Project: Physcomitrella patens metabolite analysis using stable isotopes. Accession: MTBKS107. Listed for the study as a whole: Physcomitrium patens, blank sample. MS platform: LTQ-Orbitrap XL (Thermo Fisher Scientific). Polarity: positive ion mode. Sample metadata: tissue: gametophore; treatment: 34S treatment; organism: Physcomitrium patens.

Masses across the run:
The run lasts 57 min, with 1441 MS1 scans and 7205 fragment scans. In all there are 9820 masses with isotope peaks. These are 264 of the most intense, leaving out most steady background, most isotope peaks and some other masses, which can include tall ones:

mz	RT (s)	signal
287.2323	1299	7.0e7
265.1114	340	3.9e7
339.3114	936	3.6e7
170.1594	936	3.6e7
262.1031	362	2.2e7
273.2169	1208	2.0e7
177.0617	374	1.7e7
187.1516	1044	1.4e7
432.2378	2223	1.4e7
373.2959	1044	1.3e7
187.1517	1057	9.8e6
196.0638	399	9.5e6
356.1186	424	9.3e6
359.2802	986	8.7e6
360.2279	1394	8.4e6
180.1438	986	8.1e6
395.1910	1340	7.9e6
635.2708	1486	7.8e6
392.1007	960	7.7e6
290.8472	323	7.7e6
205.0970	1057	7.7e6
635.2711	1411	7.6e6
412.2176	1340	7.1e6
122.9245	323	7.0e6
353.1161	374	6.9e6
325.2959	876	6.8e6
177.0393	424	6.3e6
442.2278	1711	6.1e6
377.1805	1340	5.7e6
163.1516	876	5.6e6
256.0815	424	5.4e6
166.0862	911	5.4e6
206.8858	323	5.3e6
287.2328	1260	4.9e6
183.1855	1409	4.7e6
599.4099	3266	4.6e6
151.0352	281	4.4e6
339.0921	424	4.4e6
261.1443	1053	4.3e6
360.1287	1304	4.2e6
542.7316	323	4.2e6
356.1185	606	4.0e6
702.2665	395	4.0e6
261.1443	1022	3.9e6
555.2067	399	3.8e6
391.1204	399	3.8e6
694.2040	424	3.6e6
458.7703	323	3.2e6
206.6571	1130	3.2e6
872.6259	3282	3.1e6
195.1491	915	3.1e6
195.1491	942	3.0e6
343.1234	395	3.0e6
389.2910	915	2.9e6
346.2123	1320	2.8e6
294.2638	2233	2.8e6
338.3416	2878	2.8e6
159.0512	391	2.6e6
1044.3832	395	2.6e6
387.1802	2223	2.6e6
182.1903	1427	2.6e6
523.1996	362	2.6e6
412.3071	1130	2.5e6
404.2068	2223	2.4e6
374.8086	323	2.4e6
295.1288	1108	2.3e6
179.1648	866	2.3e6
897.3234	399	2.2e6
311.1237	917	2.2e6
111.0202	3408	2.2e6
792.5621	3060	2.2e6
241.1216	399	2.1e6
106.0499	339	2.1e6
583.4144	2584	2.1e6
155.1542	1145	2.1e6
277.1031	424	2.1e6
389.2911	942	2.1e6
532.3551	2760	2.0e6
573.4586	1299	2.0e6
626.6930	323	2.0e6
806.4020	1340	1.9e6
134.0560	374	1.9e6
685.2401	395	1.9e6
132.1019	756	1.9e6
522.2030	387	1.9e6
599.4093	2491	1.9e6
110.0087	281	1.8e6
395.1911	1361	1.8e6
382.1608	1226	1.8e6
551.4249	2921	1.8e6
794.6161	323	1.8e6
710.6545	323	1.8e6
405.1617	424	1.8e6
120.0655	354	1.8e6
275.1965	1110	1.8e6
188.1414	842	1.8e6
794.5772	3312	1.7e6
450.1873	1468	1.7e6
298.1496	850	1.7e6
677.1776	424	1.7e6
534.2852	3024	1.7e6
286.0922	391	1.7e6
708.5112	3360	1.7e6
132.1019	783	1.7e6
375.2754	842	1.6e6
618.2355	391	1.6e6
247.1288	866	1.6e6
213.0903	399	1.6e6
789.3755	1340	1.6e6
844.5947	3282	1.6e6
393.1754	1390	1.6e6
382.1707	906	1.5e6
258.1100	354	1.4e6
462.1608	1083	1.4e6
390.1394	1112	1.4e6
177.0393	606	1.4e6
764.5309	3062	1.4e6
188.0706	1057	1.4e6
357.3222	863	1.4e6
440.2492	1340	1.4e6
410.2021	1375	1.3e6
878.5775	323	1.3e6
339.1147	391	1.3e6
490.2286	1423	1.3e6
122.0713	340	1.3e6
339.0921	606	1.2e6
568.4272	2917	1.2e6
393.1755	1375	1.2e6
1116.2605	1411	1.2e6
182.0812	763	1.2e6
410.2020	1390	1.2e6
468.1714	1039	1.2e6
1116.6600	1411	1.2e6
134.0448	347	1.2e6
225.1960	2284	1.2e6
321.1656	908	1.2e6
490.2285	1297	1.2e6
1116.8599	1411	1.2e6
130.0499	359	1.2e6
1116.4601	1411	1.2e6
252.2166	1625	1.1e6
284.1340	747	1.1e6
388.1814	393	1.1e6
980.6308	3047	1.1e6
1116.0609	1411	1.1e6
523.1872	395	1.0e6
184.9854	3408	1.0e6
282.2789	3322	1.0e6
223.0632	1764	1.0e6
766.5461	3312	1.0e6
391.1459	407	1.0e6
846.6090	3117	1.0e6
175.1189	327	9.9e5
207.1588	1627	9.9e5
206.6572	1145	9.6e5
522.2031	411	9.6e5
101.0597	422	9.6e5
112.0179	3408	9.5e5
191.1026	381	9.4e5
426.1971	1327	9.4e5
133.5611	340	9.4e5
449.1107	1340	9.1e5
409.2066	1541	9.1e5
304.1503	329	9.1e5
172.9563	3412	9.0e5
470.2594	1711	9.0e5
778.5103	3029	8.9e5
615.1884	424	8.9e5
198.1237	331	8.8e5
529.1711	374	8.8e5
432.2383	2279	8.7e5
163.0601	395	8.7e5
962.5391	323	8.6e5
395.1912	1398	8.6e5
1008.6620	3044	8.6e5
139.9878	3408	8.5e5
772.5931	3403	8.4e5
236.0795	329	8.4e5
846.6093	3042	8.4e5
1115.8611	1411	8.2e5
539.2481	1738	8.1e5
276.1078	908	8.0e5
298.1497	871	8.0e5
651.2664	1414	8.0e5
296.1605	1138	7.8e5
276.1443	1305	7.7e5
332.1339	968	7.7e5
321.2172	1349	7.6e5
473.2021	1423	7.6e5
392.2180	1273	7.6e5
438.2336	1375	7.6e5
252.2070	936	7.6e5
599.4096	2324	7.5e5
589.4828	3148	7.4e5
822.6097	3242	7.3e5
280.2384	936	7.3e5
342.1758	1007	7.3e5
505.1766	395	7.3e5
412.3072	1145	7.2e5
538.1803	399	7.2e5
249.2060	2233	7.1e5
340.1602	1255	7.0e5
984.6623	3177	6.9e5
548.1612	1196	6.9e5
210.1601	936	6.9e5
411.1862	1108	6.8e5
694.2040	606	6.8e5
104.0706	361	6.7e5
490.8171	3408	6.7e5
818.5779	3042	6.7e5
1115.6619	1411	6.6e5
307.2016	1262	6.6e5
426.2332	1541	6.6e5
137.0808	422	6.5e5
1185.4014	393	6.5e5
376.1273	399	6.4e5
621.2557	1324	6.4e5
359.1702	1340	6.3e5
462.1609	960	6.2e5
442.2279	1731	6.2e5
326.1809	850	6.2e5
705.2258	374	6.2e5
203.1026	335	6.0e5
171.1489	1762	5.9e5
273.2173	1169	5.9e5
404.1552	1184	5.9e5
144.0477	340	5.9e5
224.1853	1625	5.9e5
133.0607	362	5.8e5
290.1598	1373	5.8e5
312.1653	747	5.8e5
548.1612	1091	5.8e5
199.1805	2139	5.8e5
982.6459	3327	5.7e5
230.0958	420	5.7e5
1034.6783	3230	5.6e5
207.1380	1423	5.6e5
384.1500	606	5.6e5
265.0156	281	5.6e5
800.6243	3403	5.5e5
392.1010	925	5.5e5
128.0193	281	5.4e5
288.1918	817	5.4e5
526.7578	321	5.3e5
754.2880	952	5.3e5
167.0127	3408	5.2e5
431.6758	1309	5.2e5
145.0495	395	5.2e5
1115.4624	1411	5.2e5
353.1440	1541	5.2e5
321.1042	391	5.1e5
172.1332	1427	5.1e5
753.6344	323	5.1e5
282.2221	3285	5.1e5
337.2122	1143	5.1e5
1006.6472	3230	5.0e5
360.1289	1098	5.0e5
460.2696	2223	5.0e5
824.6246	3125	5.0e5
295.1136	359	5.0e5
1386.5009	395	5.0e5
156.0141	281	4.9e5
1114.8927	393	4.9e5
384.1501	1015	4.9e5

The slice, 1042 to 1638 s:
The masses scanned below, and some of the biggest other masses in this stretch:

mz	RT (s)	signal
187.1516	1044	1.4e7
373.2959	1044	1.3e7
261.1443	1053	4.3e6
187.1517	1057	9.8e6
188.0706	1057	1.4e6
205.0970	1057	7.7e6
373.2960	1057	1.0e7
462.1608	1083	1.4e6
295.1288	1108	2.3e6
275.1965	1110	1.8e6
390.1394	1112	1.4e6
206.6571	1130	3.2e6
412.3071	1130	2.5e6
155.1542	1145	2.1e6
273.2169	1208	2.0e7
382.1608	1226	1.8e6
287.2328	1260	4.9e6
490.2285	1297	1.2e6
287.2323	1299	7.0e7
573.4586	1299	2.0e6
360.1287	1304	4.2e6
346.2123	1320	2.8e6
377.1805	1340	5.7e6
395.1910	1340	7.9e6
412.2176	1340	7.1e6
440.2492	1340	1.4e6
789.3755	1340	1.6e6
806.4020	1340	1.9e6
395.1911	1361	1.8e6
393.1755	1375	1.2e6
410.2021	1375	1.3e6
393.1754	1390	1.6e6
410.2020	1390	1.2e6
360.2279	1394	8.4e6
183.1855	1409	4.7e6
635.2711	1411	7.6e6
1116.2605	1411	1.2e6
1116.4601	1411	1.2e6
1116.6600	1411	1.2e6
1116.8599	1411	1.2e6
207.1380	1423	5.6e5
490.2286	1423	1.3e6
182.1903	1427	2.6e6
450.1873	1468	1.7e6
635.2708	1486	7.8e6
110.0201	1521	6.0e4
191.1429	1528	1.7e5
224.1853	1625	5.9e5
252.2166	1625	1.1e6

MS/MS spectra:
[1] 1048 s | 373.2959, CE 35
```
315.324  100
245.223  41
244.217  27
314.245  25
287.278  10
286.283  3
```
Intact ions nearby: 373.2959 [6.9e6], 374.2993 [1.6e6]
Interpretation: Tentative composition C22H37N4O+. A better scan would help confirm this. Some main peaks are unassigned, so the spectrum may be mixed.

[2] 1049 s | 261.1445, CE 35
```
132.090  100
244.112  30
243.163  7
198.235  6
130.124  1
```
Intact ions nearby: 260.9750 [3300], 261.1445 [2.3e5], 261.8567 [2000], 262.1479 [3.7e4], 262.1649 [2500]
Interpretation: C11H21N2O5+; most likely C11H20N2O5 as [M+H]+. No structure assigned. Confidence 0.89. Class: Carboxylic acids and derivatives. A better scan would help confirm this.
Possible structures for C11H20N2O5 [M+H]+ (probability):
10% gamma-Glutamylleucine, CC(C)CC(NC(=O)CCC(N)C(=O)O)C(=O)O
90% not listed

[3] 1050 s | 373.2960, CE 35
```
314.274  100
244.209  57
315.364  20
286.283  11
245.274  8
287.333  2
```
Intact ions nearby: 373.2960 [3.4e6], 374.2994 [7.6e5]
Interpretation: Tentative composition C22H37N4O+. A better scan would help confirm this. Confidence 0.85.

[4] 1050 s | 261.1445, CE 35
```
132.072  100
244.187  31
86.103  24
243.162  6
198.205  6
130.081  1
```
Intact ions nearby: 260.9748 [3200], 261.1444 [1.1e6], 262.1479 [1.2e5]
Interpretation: Composition C11H21N2O5+; not identified further. A better scan would help confirm this. Some main peaks are unassigned, so the spectrum may be mixed.

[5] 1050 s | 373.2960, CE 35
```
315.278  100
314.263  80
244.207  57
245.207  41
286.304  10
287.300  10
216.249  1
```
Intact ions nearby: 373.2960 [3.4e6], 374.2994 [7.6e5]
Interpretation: Tentative composition C22H37N4O+. A better scan would help confirm this. Confidence 0.85.
Fragment ions:
315.278 C21H35N2+
244.207 C17H26N+

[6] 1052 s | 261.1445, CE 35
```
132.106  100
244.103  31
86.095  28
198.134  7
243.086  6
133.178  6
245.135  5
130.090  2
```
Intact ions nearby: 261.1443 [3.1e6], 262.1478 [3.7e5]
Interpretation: Composition C11H21N2O5+; not identified further. A better scan would help confirm this. Some main peaks are unassigned, so the spectrum may be mixed.

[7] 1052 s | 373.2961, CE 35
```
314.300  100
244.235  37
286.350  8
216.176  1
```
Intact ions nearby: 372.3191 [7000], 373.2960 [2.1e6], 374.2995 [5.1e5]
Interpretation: Tentative composition C22H37N4O+. A better scan would help confirm this. Some main peaks are unassigned, so the spectrum may be mixed.

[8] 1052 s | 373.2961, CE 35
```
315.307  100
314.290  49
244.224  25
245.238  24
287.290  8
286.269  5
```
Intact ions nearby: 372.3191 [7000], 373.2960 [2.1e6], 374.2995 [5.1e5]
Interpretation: Tentative composition C22H37N4O+. A better scan would help confirm this. Some main peaks are unassigned, so the spectrum may be mixed.

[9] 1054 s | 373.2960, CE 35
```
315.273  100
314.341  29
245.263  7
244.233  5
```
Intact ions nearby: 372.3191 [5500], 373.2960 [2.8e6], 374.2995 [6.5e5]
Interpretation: Tentative composition C22H37N4O+. A better scan would help confirm this. Some main peaks are unassigned, so the spectrum may be mixed.

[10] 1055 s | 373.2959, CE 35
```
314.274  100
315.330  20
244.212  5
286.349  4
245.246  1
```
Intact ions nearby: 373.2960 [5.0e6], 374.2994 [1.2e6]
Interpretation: Tentative composition C22H37N4O+. A better scan would help confirm this. Confidence 0.85.

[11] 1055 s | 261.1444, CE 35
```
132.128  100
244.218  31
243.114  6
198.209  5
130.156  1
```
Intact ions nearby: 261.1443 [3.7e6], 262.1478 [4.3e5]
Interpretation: Composition C11H21N2O5+; not identified further. A better scan would help confirm this. Some main peaks are unassigned, so the spectrum may be mixed.

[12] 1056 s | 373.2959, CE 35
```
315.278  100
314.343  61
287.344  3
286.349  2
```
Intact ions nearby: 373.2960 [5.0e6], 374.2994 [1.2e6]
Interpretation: Tentative composition C22H37N4O+. A better scan would help confirm this. Confidence 0.85.
Fragment ions:
315.278 C21H35N2+

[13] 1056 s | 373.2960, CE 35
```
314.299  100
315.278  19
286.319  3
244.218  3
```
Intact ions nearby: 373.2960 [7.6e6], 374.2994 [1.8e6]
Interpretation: Tentative composition C22H37N4O+. A better scan would help confirm this. Some main peaks are unassigned, so the spectrum may be mixed.

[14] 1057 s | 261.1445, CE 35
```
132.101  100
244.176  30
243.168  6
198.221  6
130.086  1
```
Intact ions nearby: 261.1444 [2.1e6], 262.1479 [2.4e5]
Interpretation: C11H21N2O5+; most likely C11H20N2O5 as [M+H]+. No structure assigned. Confidence 0.89. Class: Carboxylic acids and derivatives. A better scan would help confirm this.
Possible structures for C11H20N2O5 [M+H]+ (probability):
10% gamma-Glutamylleucine, CC(C)CC(NC(=O)CCC(N)C(=O)O)C(=O)O
90% not listed
Fragment ions:
132.101 C6H14NO2+

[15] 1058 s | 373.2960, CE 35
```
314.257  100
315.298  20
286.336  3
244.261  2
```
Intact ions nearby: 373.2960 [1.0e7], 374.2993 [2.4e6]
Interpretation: Tentative composition C22H37N4O+. A better scan would help confirm this. Confidence 0.85.
Fragment ions:
314.257 C20H32N3+

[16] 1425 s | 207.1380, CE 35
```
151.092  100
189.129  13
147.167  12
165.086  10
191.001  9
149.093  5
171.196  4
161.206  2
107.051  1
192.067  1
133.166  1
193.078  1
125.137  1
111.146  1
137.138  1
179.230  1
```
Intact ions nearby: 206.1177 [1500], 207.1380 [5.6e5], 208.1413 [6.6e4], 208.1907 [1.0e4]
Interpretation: Tentative composition C13H19O2+. This spectrum alone may not be enough to confirm it. Some main peaks are unassigned, so the spectrum may be mixed.

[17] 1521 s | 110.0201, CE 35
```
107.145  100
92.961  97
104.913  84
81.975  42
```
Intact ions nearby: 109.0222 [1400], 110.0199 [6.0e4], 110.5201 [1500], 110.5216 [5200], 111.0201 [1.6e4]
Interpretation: Reads as inorganic or metal-containing ion. Confidence 0.65.

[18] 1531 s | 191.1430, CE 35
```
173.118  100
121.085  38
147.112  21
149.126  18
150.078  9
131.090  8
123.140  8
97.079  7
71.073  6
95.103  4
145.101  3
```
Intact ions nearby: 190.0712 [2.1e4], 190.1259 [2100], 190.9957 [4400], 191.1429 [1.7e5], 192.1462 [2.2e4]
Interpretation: Tentative composition C13H19O+. This spectrum alone may not be enough to confirm it. Some main peaks are unassigned, so the spectrum may be mixed.

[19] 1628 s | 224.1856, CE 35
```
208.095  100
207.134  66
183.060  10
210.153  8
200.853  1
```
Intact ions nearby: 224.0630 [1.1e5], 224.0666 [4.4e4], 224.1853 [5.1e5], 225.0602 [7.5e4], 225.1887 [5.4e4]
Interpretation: Tentative composition C10H26NO4+. This ion alone may not settle the call. Some main peaks are unassigned, so the spectrum may be mixed.

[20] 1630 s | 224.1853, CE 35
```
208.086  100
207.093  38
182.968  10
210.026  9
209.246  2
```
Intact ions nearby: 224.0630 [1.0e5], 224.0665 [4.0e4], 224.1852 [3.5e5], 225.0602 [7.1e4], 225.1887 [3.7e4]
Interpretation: Tentative composition C10H26NO4+. This ion alone may not settle the call. Some main peaks are unassigned, so the spectrum may be mixed.

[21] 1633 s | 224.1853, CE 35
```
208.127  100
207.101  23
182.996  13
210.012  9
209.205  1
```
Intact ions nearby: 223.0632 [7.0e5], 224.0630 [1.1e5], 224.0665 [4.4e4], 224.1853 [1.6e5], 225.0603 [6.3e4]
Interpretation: Tentative composition C10H26NO4+. This ion alone may not settle the call. Some main peaks are unassigned, so the spectrum may be mixed. The spectrum may be mixed.

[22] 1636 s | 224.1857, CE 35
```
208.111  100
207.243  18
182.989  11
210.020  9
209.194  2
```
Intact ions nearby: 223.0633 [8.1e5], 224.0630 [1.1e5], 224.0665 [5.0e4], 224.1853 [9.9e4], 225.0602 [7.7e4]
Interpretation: Tentative composition C10H26NO4+. This ion alone may not settle the call. Some main peaks are unassigned, so the spectrum may be mixed. The spectrum may be mixed.

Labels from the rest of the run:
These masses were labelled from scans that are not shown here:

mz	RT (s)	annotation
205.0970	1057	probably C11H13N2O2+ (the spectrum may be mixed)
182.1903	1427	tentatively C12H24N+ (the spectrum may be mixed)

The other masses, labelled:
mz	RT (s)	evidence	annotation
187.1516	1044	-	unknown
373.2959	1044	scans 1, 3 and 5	tentatively C22H37N4O+ (the spectrum may be mixed)
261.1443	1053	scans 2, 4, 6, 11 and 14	probably C11H20N2O5 [M+H]+
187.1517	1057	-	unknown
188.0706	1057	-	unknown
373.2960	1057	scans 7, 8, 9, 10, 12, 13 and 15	tentatively C22H37N4O+ (the spectrum may be mixed)
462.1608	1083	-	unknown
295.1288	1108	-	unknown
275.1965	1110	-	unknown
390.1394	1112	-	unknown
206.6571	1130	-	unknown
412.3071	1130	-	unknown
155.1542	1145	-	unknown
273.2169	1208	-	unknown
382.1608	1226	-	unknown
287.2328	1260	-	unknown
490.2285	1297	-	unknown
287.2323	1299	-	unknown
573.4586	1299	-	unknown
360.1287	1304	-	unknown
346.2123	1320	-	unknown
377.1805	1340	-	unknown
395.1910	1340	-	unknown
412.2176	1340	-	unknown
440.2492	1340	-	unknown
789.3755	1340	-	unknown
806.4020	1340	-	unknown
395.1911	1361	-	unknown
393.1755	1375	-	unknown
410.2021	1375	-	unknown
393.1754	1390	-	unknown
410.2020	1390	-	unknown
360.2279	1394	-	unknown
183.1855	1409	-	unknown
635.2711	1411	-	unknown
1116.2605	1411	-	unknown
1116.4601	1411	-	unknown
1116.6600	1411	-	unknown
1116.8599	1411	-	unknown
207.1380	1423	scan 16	tentatively C13H19O2+ (the spectrum may be mixed)
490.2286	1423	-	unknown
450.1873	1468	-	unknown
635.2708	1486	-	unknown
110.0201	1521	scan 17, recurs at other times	probably an inorganic or metal-containing ion (perhaps background, or a peak's tail)
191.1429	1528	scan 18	tentatively C13H19O+ (the spectrum may be mixed)
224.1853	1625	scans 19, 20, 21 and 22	tentatively C10H26NO4+ (the spectrum may be mixed)
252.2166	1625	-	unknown